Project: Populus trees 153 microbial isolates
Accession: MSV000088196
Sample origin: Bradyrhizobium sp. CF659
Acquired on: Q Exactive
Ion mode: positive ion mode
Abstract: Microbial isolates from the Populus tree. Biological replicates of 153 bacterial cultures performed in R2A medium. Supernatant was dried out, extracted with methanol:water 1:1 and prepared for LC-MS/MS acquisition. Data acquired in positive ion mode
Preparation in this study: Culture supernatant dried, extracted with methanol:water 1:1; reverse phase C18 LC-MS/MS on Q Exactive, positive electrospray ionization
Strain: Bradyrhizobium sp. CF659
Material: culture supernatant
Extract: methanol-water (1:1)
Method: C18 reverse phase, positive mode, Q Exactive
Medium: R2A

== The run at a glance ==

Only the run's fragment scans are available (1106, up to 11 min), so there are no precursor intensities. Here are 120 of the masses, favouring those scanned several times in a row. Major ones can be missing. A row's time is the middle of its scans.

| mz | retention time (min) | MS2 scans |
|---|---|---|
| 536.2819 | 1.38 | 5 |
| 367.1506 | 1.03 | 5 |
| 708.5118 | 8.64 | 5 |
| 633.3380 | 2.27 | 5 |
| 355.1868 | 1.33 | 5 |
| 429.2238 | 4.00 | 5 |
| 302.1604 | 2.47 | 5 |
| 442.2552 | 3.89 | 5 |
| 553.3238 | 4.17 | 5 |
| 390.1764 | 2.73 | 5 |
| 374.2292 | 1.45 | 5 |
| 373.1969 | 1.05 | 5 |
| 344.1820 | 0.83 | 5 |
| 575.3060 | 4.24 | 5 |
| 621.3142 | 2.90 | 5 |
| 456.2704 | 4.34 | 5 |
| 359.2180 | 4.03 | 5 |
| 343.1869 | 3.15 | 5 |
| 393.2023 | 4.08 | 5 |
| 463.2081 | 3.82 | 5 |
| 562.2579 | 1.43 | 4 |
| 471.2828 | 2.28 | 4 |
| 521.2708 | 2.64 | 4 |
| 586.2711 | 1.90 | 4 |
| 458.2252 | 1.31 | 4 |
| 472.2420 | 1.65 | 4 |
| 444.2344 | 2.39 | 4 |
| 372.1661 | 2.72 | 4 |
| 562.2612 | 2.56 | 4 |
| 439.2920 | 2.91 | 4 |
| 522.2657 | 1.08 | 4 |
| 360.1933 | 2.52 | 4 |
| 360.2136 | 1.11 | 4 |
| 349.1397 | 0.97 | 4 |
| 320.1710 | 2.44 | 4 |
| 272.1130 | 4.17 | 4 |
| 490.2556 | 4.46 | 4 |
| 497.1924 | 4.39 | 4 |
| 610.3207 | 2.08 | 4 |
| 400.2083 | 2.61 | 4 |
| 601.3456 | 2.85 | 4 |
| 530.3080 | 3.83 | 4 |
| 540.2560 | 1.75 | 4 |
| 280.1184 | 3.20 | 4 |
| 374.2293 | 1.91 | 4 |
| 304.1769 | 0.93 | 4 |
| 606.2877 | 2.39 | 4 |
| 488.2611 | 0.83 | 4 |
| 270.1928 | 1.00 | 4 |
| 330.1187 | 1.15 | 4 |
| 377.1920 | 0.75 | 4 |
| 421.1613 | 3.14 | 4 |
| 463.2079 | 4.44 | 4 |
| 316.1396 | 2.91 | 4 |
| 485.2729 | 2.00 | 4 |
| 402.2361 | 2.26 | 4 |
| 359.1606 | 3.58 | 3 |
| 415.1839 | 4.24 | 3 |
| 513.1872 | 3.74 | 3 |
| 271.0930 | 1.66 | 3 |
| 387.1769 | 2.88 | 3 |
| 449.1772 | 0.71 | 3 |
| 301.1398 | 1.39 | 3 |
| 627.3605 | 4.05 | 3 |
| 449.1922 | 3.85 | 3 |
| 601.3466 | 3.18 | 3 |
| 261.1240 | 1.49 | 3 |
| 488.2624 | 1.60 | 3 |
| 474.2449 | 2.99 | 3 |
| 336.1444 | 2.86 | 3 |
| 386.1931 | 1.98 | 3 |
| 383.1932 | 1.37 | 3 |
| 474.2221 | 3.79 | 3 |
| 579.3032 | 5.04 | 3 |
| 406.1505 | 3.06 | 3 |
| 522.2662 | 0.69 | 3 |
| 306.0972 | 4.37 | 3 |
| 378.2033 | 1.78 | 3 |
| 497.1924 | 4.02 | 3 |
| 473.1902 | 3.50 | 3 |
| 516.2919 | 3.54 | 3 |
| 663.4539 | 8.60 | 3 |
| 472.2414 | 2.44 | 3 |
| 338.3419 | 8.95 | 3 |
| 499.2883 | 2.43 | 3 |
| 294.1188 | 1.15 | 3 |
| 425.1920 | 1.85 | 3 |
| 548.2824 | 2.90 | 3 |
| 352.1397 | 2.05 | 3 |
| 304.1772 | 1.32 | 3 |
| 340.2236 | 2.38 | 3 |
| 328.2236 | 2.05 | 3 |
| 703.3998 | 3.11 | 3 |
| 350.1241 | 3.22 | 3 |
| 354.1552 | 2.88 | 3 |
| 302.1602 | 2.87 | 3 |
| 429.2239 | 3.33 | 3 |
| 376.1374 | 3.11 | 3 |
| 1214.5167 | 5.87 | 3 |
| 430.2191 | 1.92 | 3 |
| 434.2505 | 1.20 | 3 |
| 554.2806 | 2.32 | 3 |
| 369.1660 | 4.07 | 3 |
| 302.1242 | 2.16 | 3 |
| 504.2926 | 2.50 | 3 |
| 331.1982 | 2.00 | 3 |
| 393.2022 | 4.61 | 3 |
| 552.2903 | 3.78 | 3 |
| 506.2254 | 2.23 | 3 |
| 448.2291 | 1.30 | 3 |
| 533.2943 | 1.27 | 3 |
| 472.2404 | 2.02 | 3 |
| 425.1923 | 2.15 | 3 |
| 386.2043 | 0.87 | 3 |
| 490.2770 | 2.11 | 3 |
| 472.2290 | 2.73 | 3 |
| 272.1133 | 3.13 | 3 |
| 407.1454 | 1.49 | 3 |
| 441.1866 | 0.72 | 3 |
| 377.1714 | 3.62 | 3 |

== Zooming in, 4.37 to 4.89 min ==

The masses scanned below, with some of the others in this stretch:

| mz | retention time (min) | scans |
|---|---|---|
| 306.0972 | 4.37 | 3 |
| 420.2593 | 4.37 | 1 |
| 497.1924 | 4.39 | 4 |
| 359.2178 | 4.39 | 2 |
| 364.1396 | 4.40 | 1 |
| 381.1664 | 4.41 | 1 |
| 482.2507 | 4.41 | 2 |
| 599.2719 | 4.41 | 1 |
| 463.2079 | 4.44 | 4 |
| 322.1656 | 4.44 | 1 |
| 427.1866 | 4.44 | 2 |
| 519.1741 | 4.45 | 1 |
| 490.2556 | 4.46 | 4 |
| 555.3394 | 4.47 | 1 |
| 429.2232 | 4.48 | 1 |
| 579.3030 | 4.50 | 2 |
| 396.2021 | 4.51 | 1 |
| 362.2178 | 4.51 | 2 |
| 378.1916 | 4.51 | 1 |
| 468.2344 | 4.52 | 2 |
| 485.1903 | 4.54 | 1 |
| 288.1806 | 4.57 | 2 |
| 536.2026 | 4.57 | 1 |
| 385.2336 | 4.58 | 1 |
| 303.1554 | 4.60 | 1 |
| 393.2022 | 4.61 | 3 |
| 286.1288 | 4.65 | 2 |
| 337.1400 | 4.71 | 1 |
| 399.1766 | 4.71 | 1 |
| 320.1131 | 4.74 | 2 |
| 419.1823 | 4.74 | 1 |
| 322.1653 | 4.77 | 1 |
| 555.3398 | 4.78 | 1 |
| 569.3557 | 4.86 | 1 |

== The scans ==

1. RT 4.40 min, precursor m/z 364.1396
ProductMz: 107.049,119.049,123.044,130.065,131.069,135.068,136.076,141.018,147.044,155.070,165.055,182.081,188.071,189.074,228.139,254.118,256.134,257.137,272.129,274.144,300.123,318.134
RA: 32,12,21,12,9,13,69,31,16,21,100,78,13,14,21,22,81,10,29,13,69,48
The ion is C18H22NO7+. Confidence 1.00. Class: Carboxylic acids and derivatives.
Assigned peaks: 107.049: C7H7O+; 119.049: C8H7O+; 123.044: C7H7O2+; 130.065: C9H8N+; 135.068: C8H9NO+•; 136.076: C8H10NO+; 141.018: C6H5O4+; 147.044: C9H7O2+; 155.070: C8H11O3+; 165.055: C9H9O3+ loss of C9H13NO4; 182.081: C9H12NO3+ loss of C9H10O4; 188.071: C11H10NO2+ loss of C7H12O5; 228.139: C15H18NO+ loss of C3H4O6; 254.118: C16H16NO2+ loss of C2H6O5; 256.134: C16H18NO2+ loss of C2H4O5; 272.129: C16H18NO3+ loss of C2H4O4; 274.144: C16H20NO3+ loss of C2H2O4; 300.123: C17H18NO4+ loss of CH2O2 + H2O; 318.134: C17H20NO5+ loss of CH2O2

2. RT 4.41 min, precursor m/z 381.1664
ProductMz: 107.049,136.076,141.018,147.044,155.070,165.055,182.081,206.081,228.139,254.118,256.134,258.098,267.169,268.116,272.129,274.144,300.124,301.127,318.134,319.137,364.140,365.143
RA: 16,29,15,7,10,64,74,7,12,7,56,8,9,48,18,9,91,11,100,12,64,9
Likely formula C18H21NO7 ([M+NH4]+, ion C18H25N2O7+). Confidence 0.99. Class: Carboxylic acids and derivatives.
Assigned peaks: 107.049: C7H7O+; 136.076: C8H10NO+; 141.018: C6H5O4+; 147.044: C9H7O2+; 155.070: C8H11O3+; 165.055: C9H9O3+; 182.081: C9H12NO3+ loss of C9H13NO4; 206.081: C11H12NO3+ loss of C7H13NO4; 228.139: C15H18NO+ loss of C3H7NO6; 254.118: C16H16NO2+; 256.134: C16H18NO2+ loss of C2H7NO5; 258.098: C11H16NO6+ loss of C7H9NO; 272.129: C16H18NO3+ loss of C2H7NO4; 274.144: C16H20NO3+ loss of C2H5NO4; 300.124: C17H18NO4+; 318.134: C17H20NO5+ loss of CH5NO2; 364.140: C18H22NO7+ loss of NH3

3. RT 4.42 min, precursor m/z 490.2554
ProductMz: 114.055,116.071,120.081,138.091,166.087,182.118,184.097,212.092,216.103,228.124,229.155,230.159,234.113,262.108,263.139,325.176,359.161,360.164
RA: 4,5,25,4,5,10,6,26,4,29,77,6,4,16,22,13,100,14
Likely formula C25H35N3O7 ([M+H]+, ion C25H36N3O7+). Confidence 0.87.
Assigned peaks: 116.071: C5H10NO2+; 120.081: C8H10N+; 138.091: C8H12NO+; 166.087: C9H12NO2+; 182.118: C10H16NO2+; 184.097: C9H14NO3+; 212.092: C10H14NO4+; 216.103: C13H14NO2+; 228.124: C11H18NO4+; 229.155: C11H21N2O3+; 234.113: C13H16NO3+; 262.108: C14H16NO4+; 263.139: C14H19N2O3+; 325.176: C16H25N2O5+ loss of C9H11NO2; 359.161: C19H23N2O5+ loss of C6H13NO2

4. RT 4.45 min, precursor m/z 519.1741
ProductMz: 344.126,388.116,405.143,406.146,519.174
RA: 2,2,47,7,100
Likely formula C26H28N2O8 ([M+Na]+, ion C26H28N2NaO8+). Confidence 0.97.
Assigned peaks: 388.116: C21H19NNaO5+ loss of C5H9NO3; 405.143: C21H22N2NaO5+ loss of C5H6O3; 519.174: C26H28N2NaO8+ precursor

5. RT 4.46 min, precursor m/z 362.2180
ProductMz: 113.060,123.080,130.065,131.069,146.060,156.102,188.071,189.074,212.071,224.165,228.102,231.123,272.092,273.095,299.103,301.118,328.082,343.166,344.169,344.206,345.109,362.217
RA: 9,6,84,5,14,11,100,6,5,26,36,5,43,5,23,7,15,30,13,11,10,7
Likely formula C17H31NO7 ([M+H]+, ion C17H32NO7+). Confidence 0.90.
Assigned peaks: 113.060: C6H9O2+; 123.080: C8H11O+; 130.065: C9H8N+; 146.060: C9H8NO+; 156.102: C8H14NO2+; 188.071: C11H10NO2+; 224.165: C13H22NO2+ loss of C4H10O5; 231.123: C11H19O5+ loss of C6H13NO2; 344.206: C17H30NO6+ loss of H2O; 362.217: C17H32NO7+ precursor

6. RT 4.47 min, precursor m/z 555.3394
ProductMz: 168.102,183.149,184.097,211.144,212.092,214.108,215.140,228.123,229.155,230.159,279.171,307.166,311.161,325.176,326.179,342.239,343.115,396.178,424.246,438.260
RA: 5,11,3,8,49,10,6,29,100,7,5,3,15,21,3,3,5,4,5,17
Likely formula C27H46N4O8 ([M+H]+, ion C27H47N4O8+). Confidence 0.94.
Assigned peaks: 168.102: C9H14NO2+; 183.149: C10H19N2O+; 211.144: C11H19N2O2+; 212.092: C10H14NO4+; 214.108: C10H16NO4+; 215.140: C10H19N2O3+; 228.123: C11H18NO4+; 229.155: C11H21N2O3+; 279.171: C15H23N2O3+; 311.161: C15H23N2O5+; 325.176: C16H25N2O5+; 343.115: C14H19N2O8+; 424.246: C21H34N3O6+ loss of C6H13NO2; 438.260: C22H36N3O6+ loss of C5H11NO2

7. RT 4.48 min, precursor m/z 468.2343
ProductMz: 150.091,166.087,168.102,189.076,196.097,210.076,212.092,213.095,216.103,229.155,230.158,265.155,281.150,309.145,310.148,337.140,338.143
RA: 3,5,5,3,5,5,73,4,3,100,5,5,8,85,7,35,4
Tentative composition C22H34N3O8+. A better scan would help confirm this. Confidence 0.70.
Assigned peaks: 166.087: C9H12NO2+; 168.102: C9H14NO2+; 196.097: C10H14NO3+; 210.076: C10H12NO4+; 212.092: C10H14NO4+; 229.155: C11H21N2O3+; 265.155: C14H21N2O3+; 281.150: C14H21N2O4+ loss of C8H13NO4; 309.145: C15H21N2O5+ loss of C7H13NO3; 337.140: C16H21N2O6+ loss of C6H13NO2

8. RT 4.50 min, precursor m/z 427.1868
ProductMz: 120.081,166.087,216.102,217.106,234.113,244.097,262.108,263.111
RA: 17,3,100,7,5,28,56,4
Likely formula C23H26N2O6 ([M+H]+, ion C23H27N2O6+). Confidence 0.99. Class: Carboxylic acids and derivatives.
Ranked candidates for C23H26N2O6 [M+H]+: O=C(CCCC(=O)NC(Cc1ccccc1)C(=O)O)NC(Cc1ccccc1)C(=O)O (in silico): 12%; not listed: 88%
Assigned peaks: 120.081: C8H10N+; 216.102: C13H14NO2+; 234.113: C13H16NO3+ loss of C10H11NO3; 244.097: C14H14NO3+ loss of C9H13NO3; 262.108: C14H16NO4+ loss of C9H11NO2

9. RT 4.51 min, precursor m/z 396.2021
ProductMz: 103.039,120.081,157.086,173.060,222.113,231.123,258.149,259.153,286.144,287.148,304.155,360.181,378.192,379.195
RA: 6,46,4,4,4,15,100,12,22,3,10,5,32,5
Likely formula C20H29NO7 ([M+H]+, ion C20H30NO7+). Confidence 1.00. Class: Carboxylic acids and derivatives.
Assigned peaks: 103.039: C4H7O3+; 120.081: C8H10N+; 231.123: C11H19O5+ loss of C9H11NO2; 258.149: C16H20NO2+ loss of C4H10O5; 286.144: C17H20NO3+; 304.155: C17H22NO4+ loss of C3H8O3; 360.181: C20H26NO5+ loss of 2 H2O; 378.192: C20H28NO6+ loss of H2O

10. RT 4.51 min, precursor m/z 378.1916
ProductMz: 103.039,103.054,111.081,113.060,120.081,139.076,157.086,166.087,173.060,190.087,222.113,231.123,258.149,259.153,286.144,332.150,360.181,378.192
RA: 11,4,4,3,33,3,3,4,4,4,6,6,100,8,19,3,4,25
Comes out with scan 9, and together they fit one molecule, C20H29NO7, as [M+H]+ there and [M+H-H2O]+ here. That would make the ion C20H28NO6+.
Assigned peaks: 103.039: C4H7O3+; 120.081: C8H10N+; 166.087: C9H12NO2+; 173.060: C11H9O2+; 190.087: C11H12NO2+ loss of C9H16O4; 222.113: C12H16NO3+ loss of C8H12O3; 231.123: C11H19O5+ loss of C9H9NO; 258.149: C16H20NO2+ loss of C4H8O4; 286.144: C17H20NO3+ loss of C3H8O3; 378.192: C20H28NO6+ precursor

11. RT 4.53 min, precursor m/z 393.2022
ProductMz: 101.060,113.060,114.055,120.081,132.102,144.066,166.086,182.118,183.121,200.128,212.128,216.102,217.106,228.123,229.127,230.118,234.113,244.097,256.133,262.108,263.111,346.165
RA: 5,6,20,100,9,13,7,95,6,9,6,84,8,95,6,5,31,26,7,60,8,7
Likely formula C20H28N2O6 ([M+H]+, ion C20H29N2O6+). Confidence 0.99. Class: Carboxylic acids and derivatives.
Assigned peaks: 101.060: C5H9O2+; 113.060: C6H9O2+; 114.055: C5H8NO2+; 120.081: C8H10N+; 132.102: C6H14NO2+; 144.066: C6H10NO3+; 166.086: C9H12NO2+; 182.118: C10H16NO2+; 200.128: C10H18NO3+ loss of C10H11NO3; 212.128: C11H18NO3+ loss of C9H11NO3; 216.102: C13H14NO2+ loss of C7H15NO4; 228.123: C11H18NO4+ loss of C9H11NO2; 230.118: C14H16NO2+ loss of C6H13NO4; 234.113: C13H16NO3+ loss of C7H13NO3; 244.097: C14H14NO3+ loss of C6H15NO3; 256.133: C16H18NO2+ loss of C4H11NO4; 262.108: C14H16NO4+ loss of C6H13NO2; 346.165: C19H24NO5+ loss of CH5NO

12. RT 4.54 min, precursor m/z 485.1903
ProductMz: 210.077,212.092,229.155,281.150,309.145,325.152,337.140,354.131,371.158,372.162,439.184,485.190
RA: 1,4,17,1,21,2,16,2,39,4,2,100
Likely formula C23H30N2O8 ([M+Na]+, ion C23H30N2NaO8+). Confidence 0.82. Class: Carboxylic acids and derivatives. Another ion of the same compound would help confirm this.
Assigned peaks: 212.092: C10H14NO4+; 229.155: C11H21N2O3+; 309.145: C15H21N2O5+ loss of C8H9NaO3; 325.152: C17H22N2NaO3+ loss of C6H8O5; 337.140: C16H21N2O6+ loss of C7H9NaO2; 354.131: C18H21NNaO5+ loss of C5H9NO3; 371.158: C18H24N2NaO5+ loss of C5H6O3; 485.190: C23H30N2NaO8+ precursor

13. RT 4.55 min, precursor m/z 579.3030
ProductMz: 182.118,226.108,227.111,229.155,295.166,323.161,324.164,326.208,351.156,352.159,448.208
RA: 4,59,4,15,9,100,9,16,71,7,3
Likely formula C28H42N4O9 ([M+H]+, ion C28H43N4O9+). Confidence 0.78.
Assigned peaks: 182.118: C10H16NO2+; 226.108: C11H16NO4+; 229.155: C11H21N2O3+; 295.166: C15H23N2O4+; 323.161: C16H23N2O5+; 326.208: C16H28N3O4+; 351.156: C17H23N2O6+

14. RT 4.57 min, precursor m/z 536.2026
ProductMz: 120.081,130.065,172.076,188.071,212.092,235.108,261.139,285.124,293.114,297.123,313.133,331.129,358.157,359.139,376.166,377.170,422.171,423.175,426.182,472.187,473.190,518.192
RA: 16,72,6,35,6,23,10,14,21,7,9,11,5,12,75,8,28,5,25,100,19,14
Likely formula C28H29N3O8 ([M+H]+, ion C28H30N3O8+). Confidence 0.99. Class: Carboxylic acids and derivatives.
Assigned peaks: 120.081: C8H10N+; 130.065: C9H8N+; 172.076: C11H10NO+; 188.071: C11H10NO2+; 212.092: C10H14NO4+; 235.108: C12H15N2O3+; 261.139: C18H17N2+; 285.124: C16H17N2O3+; 293.114: C14H17N2O5+; 297.123: C17H17N2O3+; 313.133: C21H17N2O+; 331.129: C17H19N2O5+; 359.139: C22H19N2O3+ loss of C6H11NO5; 376.166: C22H22N3O3+ loss of C6H8O5; 422.171: C23H24N3O5+ loss of C5H6O3; 426.182: C26H24N3O3+ loss of C2H6O5; 472.187: C27H26N3O5+ loss of CH2O2 + H2O; 518.192: C28H28N3O7+ loss of H2O

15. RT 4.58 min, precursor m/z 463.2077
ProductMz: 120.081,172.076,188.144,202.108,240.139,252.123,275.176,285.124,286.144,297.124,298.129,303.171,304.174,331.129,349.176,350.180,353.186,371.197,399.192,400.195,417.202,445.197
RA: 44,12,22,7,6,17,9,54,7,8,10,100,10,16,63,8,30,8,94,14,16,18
Likely formula C23H30N2O8 ([M+H]+, ion C23H31N2O8+). Confidence 0.94. Class: Carboxylic acids and derivatives.
Assigned peaks: 120.081: C8H10N+; 172.076: C11H10NO+; 188.144: C13H18N+; 202.108: C9H16NO4+; 240.139: C16H18NO+; 252.123: C13H18NO4+; 275.176: C16H23N2O2+ loss of C7H8O6; 285.124: C16H17N2O3+ loss of C7H14O5; 286.144: C17H20NO3+ loss of C6H11NO5; 297.124: C17H17N2O3+ loss of C6H14O5; 298.129: C14H20NO6+ loss of C9H11NO2; 303.171: C17H23N2O3+ loss of C6H8O5; 331.129: C17H19N2O5+ loss of C6H12O3; 349.176: C18H25N2O5+ loss of C5H6O3; 353.186: C21H25N2O3+ loss of C2H6O5; 371.197: C21H27N2O4+ loss of C2H4O4; 399.192: C22H27N2O5+ loss of CH2O2 + H2O; 417.202: C22H29N2O6+ loss of CH2O2; 445.197: C23H29N2O7+ loss of H2O

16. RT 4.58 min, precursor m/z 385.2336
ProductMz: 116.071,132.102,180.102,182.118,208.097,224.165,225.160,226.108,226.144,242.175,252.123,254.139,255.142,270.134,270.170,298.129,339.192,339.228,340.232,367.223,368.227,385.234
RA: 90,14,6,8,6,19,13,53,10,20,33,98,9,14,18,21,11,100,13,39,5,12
Likely formula C19H32N2O6 ([M+H]+, ion C19H33N2O6+). Confidence 0.98. Class: Carboxylic acids and derivatives.
Assigned peaks: 116.071: C5H10NO2+; 132.102: C6H14NO2+; 180.102: C10H14NO2+; 182.118: C10H16NO2+; 208.097: C11H14NO3+ loss of C8H19NO3; 224.165: C13H22NO2+ loss of C6H11NO4; 225.160: C12H21N2O2+ loss of C7H12O4; 226.108: C11H16NO4+ loss of C8H17NO2; 226.144: C12H20NO3+ loss of C7H13NO3; 242.175: C13H24NO3+ loss of C6H9NO3; 252.123: C13H18NO4+ loss of C6H15NO2; 254.139: C13H20NO4+ loss of C6H13NO2; 270.134: C13H20NO5+ loss of C6H13NO; 270.170: C14H24NO4+ loss of C5H9NO2; 298.129: C14H20NO6+ loss of C5H13N; 339.192: C17H27N2O5+ loss of C2H6O; 339.228: C18H31N2O4+ loss of CH2O2; 367.223: C19H31N2O5+ loss of H2O; 385.234: C19H33N2O6+ precursor

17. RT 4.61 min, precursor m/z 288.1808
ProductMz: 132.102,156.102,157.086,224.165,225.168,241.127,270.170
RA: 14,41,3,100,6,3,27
Likely formula C14H25NO5 ([M+H]+, ion C14H26NO5+). Confidence 0.99. Class: Carboxylic acids and derivatives.
Assigned peaks: 132.102: C6H14NO2+ loss of C8H12O3; 156.102: C8H14NO2+ loss of C6H12O3; 224.165: C13H22NO2+ loss of CH2O2 + H2O; 270.170: C14H24NO4+ loss of H2O

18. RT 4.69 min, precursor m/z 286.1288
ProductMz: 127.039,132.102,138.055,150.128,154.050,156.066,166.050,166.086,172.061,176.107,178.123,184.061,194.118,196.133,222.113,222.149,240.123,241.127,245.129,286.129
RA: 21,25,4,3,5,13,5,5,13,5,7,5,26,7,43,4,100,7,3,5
Likely formula C13H19NO6 ([M+H]+, ion C13H20NO6+). Confidence 0.98. Class: Carboxylic acids and derivatives.
Assigned peaks: 127.039: C6H7O3+ loss of C7H13NO3; 132.102: C6H14NO2+ loss of C7H6O4; 138.055: C7H8NO2+ loss of C6H12O4; 154.050: C7H8NO3+ loss of C6H12O3; 156.066: C7H10NO3+ loss of C6H10O3; 166.050: C8H8NO3+ loss of C5H12O3; 166.086: C9H12NO2+ loss of C4H8O4; 172.061: C7H10NO4+ loss of C6H10O2; 176.107: C11H14NO+ loss of C2H6O5; 178.123: C11H16NO+ loss of C2H4O5; 184.061: C8H10NO4+ loss of C5H10O2; 194.118: C11H16NO2+ loss of C2H4O4; 196.133: C11H18NO2+ loss of C2H2O4; 222.113: C12H16NO3+ loss of CH2O2 + H2O; 240.123: C12H18NO4+ loss of CH2O2; 286.129: C13H20NO6+ precursor

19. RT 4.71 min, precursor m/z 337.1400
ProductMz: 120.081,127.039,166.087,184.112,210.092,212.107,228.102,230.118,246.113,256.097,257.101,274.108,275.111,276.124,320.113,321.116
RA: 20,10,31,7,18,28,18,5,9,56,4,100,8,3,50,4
Likely formula C16H17NO6 ([M+NH4]+, ion C16H21N2O6+). Confidence 0.99. Class: Carboxylic acids and derivatives.
Assigned peaks: 120.081: C8H10N+; 127.039: C6H7O3+; 166.087: C9H12NO2+ loss of C7H9NO4; 184.112: C13H14N+ loss of C3H7NO6; 210.092: C14H12NO+; 212.107: C14H14NO+ loss of C2H7NO5; 228.102: C14H14NO2+ loss of C2H7NO4; 230.118: C14H16NO2+ loss of C2H5NO4; 246.113: C14H16NO3+ loss of C2H5NO3; 256.097: C15H14NO3+; 274.108: C15H16NO4+ loss of CH5NO2; 320.113: C16H18NO6+ loss of NH3

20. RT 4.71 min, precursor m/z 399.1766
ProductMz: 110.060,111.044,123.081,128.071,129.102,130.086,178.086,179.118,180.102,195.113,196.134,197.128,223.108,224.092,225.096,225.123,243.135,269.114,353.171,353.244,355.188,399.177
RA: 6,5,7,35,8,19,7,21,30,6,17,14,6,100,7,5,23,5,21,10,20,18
Tentative composition C18H27N2O8+. Confidence 0.88.
Assigned peaks: 110.060: C6H8NO+; 111.044: C6H7O2+; 123.081: C8H11O+; 128.071: C6H10NO2+; 130.086: C6H12NO2+; 178.086: C10H12NO2+; 179.118: C10H15N2O+; 180.102: C10H14NO2+; 195.113: C10H15N2O2+; 196.134: C11H18NO2+; 197.128: C10H17N2O2+; 223.108: C11H15N2O3+ loss of C7H12O5; 224.092: C11H14NO4+ loss of C7H13NO4; 225.123: C11H17N2O3+ loss of C7H10O5; 243.135: C11H19N2O4+ loss of C7H8O4; 269.114: C12H17N2O5+ loss of C6H10O3; 353.171: C17H25N2O6+ loss of CH2O2; 355.188: C17H27N2O6+ loss of CO2; 399.177: C18H27N2O8+ precursor

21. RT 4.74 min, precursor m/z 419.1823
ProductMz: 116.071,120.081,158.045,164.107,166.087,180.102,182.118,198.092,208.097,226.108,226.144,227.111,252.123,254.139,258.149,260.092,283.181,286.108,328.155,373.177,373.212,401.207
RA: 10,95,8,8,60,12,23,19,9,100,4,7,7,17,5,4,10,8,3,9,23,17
Likely formula C21H26N2O7 ([M+H]+, ion C21H27N2O7+). Confidence 0.83. Class: Carboxylic acids and derivatives.
Assigned peaks: 116.071: C5H10NO2+; 120.081: C8H10N+; 158.045: C6H8NO4+; 164.107: C10H14NO+; 166.087: C9H12NO2+; 180.102: C10H14NO2+; 182.118: C10H16NO2+; 198.092: C13H12NO+; 208.097: C11H14NO3+; 226.108: C11H16NO4+ loss of C10H11NO3; 252.123: C13H18NO4+ loss of C8H9NO3; 254.139: C13H20NO4+ loss of C8H7NO3; 258.149: C16H20NO2+ loss of C5H7NO5; 260.092: C14H14NO4+ loss of C7H13NO3; 283.181: C18H23N2O+ loss of C3H4O6; 286.108: C16H16NO4+ loss of C5H11NO3; 373.177: C20H25N2O5+ loss of CH2O2

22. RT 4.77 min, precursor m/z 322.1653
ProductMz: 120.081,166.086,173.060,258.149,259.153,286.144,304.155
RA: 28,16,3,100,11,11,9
Likely formula C17H23NO5 ([M+H]+, ion C17H24NO5+). Confidence 0.99. Class: Carboxylic acids and derivatives.
Assigned peaks: 120.081: C8H10N+; 166.086: C9H12NO2+ loss of C8H12O3; 258.149: C16H20NO2+ loss of CH2O2 + H2O; 286.144: C17H20NO3+ loss of 2 H2O; 304.155: C17H22NO4+ loss of H2O

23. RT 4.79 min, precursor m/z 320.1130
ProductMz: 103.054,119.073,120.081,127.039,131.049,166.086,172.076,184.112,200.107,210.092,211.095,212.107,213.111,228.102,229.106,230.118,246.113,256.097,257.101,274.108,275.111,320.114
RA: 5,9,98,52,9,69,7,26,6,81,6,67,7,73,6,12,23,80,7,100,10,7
Elutes with scan 19, and the two masses fit one molecule, C16H17NO6, as [M+NH4]+ there and [M+H]+ here. So this ion is probably C16H18NO6+.
Assigned peaks: 103.054: C8H7+; 120.081: C8H10N+; 127.039: C6H7O3+ loss of C10H11NO3; 131.049: C9H7O+ loss of C7H11NO5; 166.086: C9H12NO2+ loss of C7H6O4; 172.076: C11H10NO+ loss of C5H8O5; 184.112: C13H14N+ loss of C3H4O6; 200.107: C13H14NO+ loss of C3H4O5; 210.092: C14H12NO+ loss of C2H6O5; 212.107: C14H14NO+ loss of C2H4O5; 228.102: C14H14NO2+ loss of C2H4O4; 230.118: C14H16NO2+ loss of C2H2O4; 246.113: C14H16NO3+ loss of C2H2O3; 256.097: C15H14NO3+ loss of CH2O2 + H2O; 274.108: C15H16NO4+ loss of CH2O2; 320.114: C16H18NO6+ precursor

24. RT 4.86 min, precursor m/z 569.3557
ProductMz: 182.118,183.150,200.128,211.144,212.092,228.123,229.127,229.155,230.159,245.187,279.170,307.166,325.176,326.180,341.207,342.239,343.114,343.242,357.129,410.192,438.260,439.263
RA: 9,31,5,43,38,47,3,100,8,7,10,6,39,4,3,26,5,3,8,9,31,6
Tentative composition C28H49N4O8+. Confidence 0.56.
Assigned peaks: 182.118: C10H16NO2+; 183.150: C10H19N2O+; 200.128: C10H18NO3+; 211.144: C11H19N2O2+; 212.092: C10H14NO4+; 228.123: C11H18NO4+; 229.155: C11H21N2O3+; 245.187: C12H25N2O3+; 279.170: C15H23N2O3+; 307.166: C16H23N2O4+; 325.176: C16H25N2O5+; 342.239: C17H32N3O4+; 343.114: C14H19N2O8+; 357.129: C15H21N2O8+; 410.192: C19H28N3O7+ loss of C9H21NO; 438.260: C22H36N3O6+ loss of C6H13NO2

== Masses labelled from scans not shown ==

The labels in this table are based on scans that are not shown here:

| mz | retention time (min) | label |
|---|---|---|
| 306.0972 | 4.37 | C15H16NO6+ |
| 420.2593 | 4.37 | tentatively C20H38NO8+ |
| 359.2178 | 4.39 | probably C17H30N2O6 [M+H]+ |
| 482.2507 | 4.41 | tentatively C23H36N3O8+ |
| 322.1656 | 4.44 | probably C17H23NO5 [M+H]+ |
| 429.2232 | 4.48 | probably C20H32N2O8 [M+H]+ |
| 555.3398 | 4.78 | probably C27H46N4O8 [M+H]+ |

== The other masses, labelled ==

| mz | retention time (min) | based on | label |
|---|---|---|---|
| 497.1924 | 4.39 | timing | probably [M+H]+ of the molecule that gives 519.1741 (C26H28N2O8) |
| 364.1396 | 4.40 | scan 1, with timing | probably [M+H]+ of the molecule that gives 381.1664 (C18H21NO7) |
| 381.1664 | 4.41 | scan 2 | probably C18H21NO7 [M+NH4]+ |
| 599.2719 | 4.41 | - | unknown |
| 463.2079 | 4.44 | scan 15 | probably C23H30N2O8 [M+H]+ |
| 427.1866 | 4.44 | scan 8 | probably C23H26N2O6 [M+H]+ |
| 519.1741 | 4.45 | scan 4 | probably C26H28N2O8 [M+Na]+ |
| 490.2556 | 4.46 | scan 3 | probably C25H35N3O7 [M+H]+ |
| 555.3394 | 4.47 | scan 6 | probably C27H46N4O8 [M+H]+ |
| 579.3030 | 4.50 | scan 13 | probably C28H42N4O9 [M+H]+ |
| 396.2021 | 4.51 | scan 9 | probably C20H29NO7 [M+H]+ |
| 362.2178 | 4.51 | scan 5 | probably C17H31NO7 [M+H]+ |
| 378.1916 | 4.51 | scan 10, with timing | probably [M+H-H2O]+ of the molecule that gives 396.2021 (C20H29NO7) |
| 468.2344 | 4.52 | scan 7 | tentatively C22H34N3O8+ |
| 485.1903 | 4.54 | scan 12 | probably C23H30N2O8 [M+Na]+ |
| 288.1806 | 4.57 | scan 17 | probably C14H25NO5 [M+H]+ |
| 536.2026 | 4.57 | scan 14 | probably C28H29N3O8 [M+H]+ |
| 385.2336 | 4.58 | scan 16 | probably C19H32N2O6 [M+H]+ |
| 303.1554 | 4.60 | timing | probably [M+NH4]+ of the molecule that gives 286.1288 (C13H19NO6) |
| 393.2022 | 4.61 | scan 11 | probably C20H28N2O6 [M+H]+ |
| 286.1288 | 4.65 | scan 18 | probably C13H19NO6 [M+H]+ |
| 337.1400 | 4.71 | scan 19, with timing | probably [M+NH4]+ of the molecule that gives 320.1131 (C16H17NO6) |
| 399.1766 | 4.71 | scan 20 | tentatively C18H27N2O8+ |
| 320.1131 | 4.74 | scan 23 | probably C16H17NO6 [M+H]+ |
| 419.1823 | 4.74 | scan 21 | probably C21H26N2O7 [M+H]+ |
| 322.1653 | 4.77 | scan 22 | probably C17H23NO5 [M+H]+ |
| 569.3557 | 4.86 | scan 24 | tentatively C28H49N4O8+ |

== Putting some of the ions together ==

- At 4.41 min, 2 masses probably come from one molecule, C18H21NO7: 381.1664 [M+NH4]+ and 364.1396 [M+H]+.
- At 4.45 min, 2 masses probably come from one molecule, C26H28N2O8: 519.1741 [M+Na]+ and 497.1924 [M+H]+.
- At 4.51 min, 2 masses probably come from one molecule, C20H29NO7: 396.2021 [M+H]+ and 378.1916 [M+H-H2O]+.
- At 4.65 min, 2 masses probably come from one molecule, C13H19NO6: 286.1288 [M+H]+ and 303.1554 [M+NH4]+.
- At 4.74 min, 2 masses probably come from one molecule, C16H17NO6: 320.1131 [M+H]+ and 337.1400 [M+NH4]+.